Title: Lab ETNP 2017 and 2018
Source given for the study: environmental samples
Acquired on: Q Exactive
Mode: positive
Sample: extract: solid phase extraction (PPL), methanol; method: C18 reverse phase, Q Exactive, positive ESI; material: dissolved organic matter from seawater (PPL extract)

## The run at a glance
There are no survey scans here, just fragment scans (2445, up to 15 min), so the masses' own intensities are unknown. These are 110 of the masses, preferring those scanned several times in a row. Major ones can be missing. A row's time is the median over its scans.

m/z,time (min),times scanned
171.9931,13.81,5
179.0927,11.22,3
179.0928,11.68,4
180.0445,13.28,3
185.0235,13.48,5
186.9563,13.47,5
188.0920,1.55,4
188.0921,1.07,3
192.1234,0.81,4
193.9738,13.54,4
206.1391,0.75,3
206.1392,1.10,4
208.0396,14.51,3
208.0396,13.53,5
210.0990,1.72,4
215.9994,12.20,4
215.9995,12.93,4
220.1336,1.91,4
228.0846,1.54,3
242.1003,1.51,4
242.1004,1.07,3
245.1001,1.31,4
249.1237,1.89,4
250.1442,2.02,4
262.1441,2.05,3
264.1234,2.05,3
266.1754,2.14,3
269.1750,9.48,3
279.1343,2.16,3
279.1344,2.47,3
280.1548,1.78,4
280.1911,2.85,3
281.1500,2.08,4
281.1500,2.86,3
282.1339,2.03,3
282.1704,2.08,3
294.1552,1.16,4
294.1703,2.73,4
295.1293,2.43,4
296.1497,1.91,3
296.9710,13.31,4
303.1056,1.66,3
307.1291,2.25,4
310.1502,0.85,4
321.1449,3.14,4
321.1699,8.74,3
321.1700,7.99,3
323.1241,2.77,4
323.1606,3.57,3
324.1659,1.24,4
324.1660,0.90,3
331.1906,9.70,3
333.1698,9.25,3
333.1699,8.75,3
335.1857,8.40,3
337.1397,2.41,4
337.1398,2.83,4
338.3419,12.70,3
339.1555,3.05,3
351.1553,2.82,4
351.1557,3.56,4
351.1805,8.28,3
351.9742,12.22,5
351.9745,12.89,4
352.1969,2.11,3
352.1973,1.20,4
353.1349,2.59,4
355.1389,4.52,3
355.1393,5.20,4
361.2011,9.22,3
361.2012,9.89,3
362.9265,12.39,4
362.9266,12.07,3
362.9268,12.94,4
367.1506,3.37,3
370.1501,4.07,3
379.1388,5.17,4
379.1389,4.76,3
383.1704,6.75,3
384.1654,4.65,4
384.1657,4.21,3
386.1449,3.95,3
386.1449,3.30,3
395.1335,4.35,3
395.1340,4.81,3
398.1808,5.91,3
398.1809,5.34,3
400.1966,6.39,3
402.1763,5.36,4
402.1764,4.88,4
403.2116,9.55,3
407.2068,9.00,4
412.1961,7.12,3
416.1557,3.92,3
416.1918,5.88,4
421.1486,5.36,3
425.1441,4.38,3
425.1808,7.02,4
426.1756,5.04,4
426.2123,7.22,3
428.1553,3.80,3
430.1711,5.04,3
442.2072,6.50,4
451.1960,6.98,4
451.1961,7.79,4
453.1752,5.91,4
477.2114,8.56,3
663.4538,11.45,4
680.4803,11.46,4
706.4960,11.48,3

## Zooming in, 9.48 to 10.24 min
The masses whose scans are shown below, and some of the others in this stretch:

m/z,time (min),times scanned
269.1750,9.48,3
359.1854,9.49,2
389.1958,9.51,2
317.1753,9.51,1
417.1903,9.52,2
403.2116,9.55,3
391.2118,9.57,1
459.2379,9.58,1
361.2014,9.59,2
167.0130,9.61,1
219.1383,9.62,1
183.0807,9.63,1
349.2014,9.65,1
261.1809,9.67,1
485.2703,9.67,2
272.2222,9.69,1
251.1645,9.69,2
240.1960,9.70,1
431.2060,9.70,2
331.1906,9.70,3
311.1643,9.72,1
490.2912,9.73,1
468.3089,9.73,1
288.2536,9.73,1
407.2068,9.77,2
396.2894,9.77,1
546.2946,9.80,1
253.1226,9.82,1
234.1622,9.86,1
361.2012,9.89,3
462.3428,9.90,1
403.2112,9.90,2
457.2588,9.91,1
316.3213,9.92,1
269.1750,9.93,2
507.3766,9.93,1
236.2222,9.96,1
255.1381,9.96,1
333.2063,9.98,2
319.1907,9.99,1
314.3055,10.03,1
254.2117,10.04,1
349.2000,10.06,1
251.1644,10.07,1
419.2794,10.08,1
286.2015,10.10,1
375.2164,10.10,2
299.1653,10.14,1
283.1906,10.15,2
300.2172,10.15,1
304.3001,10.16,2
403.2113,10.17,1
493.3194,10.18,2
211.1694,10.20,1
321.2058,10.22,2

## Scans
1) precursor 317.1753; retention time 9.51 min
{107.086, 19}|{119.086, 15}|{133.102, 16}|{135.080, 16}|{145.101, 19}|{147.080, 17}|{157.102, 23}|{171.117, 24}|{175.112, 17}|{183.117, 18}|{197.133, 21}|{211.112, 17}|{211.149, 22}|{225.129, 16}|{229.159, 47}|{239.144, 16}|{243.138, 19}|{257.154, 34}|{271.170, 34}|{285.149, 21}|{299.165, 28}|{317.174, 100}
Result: Composition C19H25O4+; not identified further. Confidence 1.00.

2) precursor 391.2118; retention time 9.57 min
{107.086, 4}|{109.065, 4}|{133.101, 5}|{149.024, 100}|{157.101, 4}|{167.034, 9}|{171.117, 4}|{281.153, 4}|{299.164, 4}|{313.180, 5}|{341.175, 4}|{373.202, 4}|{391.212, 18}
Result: Composition C22H31O6+; not identified further. Confidence 1.00.

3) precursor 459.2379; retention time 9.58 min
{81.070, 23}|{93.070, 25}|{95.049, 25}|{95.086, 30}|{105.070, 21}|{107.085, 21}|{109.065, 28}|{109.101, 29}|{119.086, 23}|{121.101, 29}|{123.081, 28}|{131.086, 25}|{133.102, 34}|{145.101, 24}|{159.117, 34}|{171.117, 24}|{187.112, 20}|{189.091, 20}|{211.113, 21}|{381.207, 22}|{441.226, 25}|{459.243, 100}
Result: Composition C26H35O7+; not identified further. Confidence 1.00.

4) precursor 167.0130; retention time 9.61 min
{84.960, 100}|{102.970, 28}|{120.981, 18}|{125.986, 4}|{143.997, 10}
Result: Likely inorganic or metal-containing ion. Confidence 0.80.

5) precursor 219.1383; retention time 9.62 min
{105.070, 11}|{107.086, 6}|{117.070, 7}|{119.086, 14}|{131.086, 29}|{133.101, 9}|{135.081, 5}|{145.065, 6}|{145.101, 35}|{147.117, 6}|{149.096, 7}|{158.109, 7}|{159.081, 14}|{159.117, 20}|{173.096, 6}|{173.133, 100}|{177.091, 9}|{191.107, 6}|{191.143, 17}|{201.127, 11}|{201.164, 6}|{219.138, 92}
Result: Composition C14H19O2+; not identified further. Confidence 1.00.

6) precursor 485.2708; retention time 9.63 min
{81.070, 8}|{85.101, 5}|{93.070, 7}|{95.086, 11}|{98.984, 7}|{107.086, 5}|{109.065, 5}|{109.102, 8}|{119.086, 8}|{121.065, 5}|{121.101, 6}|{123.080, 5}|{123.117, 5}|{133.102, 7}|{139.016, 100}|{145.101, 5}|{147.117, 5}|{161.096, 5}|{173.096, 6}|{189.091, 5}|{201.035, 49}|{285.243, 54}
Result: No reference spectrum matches. No formula scored well. Fragments with one fitting formula: 133.102 C10H13+, 119.086 C9H11+, 109.102 C8H13+, 95.086 C7H11+, 81.070 C6H9+.

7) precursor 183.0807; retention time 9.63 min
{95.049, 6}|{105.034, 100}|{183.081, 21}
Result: Fragment formulas: 105.034 C7H5O+, 95.049 C6H7O+. Composition C13H11O+; not identified further. Confidence 1.00.

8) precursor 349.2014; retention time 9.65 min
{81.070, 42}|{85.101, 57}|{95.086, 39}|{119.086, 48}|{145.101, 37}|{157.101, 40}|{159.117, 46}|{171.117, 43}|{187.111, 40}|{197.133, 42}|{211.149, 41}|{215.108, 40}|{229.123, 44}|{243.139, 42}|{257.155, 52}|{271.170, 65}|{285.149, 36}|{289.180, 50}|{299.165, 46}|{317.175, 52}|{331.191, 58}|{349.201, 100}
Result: Composition C20H29O5+; not identified further. This scan alone may not settle the call. Confidence 0.98.

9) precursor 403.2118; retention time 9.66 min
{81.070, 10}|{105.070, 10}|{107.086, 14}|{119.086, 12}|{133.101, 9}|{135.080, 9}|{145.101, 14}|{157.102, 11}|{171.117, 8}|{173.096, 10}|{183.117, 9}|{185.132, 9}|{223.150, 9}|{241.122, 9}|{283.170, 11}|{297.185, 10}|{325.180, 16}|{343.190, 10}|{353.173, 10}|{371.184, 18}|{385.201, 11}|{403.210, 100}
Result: Assigned ions: 325.180 C21H25O3+, 145.101 C11H13+. Composition C23H31O6+; not identified further. Confidence 0.99.

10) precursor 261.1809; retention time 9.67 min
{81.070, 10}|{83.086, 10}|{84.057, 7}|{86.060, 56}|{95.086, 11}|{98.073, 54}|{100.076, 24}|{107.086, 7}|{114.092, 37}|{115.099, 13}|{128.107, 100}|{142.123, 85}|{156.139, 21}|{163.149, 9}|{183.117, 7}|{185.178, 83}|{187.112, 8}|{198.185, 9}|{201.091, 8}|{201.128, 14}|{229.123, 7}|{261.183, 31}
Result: Peaks explained: 156.139 C9H18NO+, 142.123 C8H16NO+, 128.107 C7H14NO+, 114.092 C6H12NO+, 100.076 C5H10NO+, 86.060 C4H8NO+. C12H25N2O4+; most likely C12H24N2O4 as [M+H]+. No structure assigned. Confidence 0.91.

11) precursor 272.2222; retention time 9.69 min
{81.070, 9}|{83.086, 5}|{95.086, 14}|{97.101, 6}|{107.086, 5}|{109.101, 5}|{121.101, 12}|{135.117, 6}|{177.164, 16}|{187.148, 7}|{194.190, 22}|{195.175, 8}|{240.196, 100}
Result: Composition C15H30NO3+; not identified further. Confidence 1.00.

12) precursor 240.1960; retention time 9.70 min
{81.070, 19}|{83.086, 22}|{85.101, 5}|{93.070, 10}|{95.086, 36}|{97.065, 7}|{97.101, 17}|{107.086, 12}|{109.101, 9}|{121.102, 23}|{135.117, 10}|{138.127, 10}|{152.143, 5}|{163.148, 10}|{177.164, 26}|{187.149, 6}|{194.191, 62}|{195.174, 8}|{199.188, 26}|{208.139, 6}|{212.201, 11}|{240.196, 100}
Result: Fragment formulas: 194.191 C13H24N+, 177.164 C13H21+, 121.102 C9H13+, 95.086 C7H11+. Composition C14H26NO2+; not identified further. Confidence 1.00.

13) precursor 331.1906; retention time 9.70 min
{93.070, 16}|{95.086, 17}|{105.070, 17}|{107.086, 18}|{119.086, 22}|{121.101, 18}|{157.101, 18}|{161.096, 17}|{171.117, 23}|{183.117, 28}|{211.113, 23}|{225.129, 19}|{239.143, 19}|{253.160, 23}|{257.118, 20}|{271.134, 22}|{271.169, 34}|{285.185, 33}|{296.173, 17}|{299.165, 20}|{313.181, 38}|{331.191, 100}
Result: Assigned product ions: 313.181 C20H25O3+, 271.169 C18H23O2+. Composition C20H27O4+; not identified further. Confidence 0.99.

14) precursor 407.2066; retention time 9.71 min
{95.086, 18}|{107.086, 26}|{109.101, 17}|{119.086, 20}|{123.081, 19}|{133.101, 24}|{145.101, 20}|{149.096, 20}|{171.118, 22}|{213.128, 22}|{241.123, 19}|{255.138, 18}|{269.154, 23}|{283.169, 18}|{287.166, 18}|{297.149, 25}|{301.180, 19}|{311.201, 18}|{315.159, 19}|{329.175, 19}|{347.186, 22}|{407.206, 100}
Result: C22H31O7+; most likely C22H30O7 as [M+H]+. No structure assigned. Confidence 0.82.

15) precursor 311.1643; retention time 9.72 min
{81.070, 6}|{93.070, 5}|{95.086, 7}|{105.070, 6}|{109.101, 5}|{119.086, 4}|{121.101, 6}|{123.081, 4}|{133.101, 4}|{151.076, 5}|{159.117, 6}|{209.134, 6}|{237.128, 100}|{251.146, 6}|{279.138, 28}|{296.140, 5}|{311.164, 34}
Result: Composition C20H23O3+; not identified further. Confidence 1.00.

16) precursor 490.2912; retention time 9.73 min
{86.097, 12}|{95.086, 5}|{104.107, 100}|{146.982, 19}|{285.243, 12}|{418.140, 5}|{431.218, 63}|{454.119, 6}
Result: C22H46NO7P, [M+Na]+: LPC 14:0 or an isomer (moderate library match). (lysophosphatidylcholine)

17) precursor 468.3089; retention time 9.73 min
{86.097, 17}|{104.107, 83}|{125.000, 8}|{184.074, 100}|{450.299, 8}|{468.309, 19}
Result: Comes out with scan 16, and the two masses fit one molecule, C22H46NO7P, as [M+Na]+ there and [M+H]+ here. Level 3: LPC 14:0 | C22H46NO7P | [M+H]+. The spectrum gives chain length, not branching or attachment site.

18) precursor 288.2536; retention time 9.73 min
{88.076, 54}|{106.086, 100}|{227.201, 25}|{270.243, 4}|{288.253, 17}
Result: Fragments: 270.243 C16H32NO2+, 227.201 C14H27O2+, 106.086 C4H12NO2+, 88.076 C4H10NO+. Lauryl diethanolamide, CCCCCCCCCCCC(=O)N(CCO)CCO or a close isomer (C16H33NO3, [M+H]+). Confidence 0.99.
Structure candidates for C16H33NO3 [M+H]+, most likely first:
16% Lauryl diethanolamide, CCCCCCCCCCCC(=O)N(CCO)CCO
84% other

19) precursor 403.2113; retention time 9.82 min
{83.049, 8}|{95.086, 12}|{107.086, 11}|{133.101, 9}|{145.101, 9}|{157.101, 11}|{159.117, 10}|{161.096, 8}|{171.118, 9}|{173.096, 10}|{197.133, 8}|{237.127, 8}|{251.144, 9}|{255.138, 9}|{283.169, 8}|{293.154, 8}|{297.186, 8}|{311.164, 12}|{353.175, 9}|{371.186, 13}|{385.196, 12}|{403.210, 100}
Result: Fragments: 371.186 C22H27O5+, 311.164 C20H23O3+, 95.086 C7H11+. C23H31O6+; most likely C23H30O6 as [M+H]+. No structure assigned. Confidence 0.71.
Structure candidates for C23H30O6 [M+H]+, most likely first:
16% Cortisone acetate, CC(=O)OCC(=O)C1(O)CCC2C3CCC4=CC(=O)CCC4(C)C3C(=O)CC21C
4% COC(=O)CC(=O)C1(O)CCC2C3CCC4=CC(=O)CCC4(C)C3C(=O)CC21C
80% other

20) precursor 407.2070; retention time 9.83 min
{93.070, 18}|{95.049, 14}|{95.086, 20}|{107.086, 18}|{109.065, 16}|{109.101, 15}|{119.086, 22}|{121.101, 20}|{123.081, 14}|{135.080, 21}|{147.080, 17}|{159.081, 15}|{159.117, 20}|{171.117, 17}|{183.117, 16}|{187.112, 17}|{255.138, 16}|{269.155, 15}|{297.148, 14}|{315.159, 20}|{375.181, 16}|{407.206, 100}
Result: C22H31O7+; most likely C22H30O7 as [M+H]+. No structure assigned. Confidence 0.83.

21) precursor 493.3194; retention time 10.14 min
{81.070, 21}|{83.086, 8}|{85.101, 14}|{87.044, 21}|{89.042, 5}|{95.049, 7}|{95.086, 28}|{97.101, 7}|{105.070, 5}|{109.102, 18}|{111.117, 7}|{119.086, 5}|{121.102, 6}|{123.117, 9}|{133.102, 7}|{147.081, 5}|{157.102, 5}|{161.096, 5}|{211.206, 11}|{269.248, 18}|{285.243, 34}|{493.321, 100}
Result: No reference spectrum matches. Tentative formulas, best first: C25H49O7S+ 0.83. The first would be C25H48O7S as [M+H]+. Fragments with one fitting formula: 109.102 C8H13+, 95.086 C7H11+, 87.044 C4H7O2+, 85.101 C6H13+, 81.070 C6H9+.

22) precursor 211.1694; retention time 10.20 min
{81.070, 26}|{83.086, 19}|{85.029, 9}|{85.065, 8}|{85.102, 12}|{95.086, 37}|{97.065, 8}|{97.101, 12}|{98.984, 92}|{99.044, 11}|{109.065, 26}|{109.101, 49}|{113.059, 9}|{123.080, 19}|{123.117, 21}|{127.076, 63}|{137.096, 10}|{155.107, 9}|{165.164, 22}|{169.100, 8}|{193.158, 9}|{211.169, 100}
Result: C13H23O2+; most likely C13H22O2 as [M+H]+. No structure assigned. Confidence 0.94.

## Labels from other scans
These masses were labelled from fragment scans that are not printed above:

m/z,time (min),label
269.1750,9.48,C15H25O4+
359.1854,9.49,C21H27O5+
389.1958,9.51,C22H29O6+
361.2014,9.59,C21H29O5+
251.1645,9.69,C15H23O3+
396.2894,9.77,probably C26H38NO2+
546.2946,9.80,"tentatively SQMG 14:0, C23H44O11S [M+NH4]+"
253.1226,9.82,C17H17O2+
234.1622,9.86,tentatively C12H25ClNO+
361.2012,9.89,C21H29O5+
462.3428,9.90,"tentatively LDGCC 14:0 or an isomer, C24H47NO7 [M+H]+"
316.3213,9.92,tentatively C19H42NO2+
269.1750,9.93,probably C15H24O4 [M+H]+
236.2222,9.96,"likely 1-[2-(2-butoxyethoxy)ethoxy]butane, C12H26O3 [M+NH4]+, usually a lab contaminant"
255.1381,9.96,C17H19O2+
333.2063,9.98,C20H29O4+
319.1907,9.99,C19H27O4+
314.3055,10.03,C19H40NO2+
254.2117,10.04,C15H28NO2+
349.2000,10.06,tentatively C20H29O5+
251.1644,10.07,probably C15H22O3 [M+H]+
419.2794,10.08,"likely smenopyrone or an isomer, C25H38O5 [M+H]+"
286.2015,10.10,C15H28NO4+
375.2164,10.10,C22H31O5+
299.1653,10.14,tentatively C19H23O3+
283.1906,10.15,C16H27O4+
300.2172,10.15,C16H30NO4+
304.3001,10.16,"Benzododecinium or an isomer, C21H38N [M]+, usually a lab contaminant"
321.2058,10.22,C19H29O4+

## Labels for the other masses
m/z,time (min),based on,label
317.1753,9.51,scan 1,C19H25O4+
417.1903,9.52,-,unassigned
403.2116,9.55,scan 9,C23H31O6+
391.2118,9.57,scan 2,C22H31O6+
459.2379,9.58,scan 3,C26H35O7+
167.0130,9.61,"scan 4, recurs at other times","probably an inorganic or metal-containing ion (perhaps background, or a peak's tail)"
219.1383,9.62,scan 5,C14H19O2+
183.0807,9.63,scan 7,C13H11O+
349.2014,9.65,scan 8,probably C20H29O5+
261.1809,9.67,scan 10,probably C12H24N2O4 [M+H]+
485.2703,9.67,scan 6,unassigned
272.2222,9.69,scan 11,C15H30NO3+
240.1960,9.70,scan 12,C14H26NO2+
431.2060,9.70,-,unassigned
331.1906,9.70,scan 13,C20H27O4+
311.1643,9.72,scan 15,C20H23O3+
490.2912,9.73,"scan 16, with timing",probably [M+Na]+ of the molecule that gives 468.3089 (LPC 14:0)
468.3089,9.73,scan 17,"LPC 14:0, C22H46NO7P [M+H]+"
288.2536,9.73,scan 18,"Lauryl diethanolamide or an isomer, C16H33NO3 [M+H]+, usually a lab contaminant"
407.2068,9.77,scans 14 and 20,probably C22H30O7 [M+H]+
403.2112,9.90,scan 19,probably C23H30O6 [M+H]+
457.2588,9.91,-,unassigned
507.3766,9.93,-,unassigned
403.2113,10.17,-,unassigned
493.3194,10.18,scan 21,unassigned
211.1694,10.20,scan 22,probably C13H22O2 [M+H]+

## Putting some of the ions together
- At 9.73 min, 2 masses probably come from one molecule, LPC 14:0 (C22H46NO7P): 468.3089 [M+H]+ and 490.2912 [M+Na]+.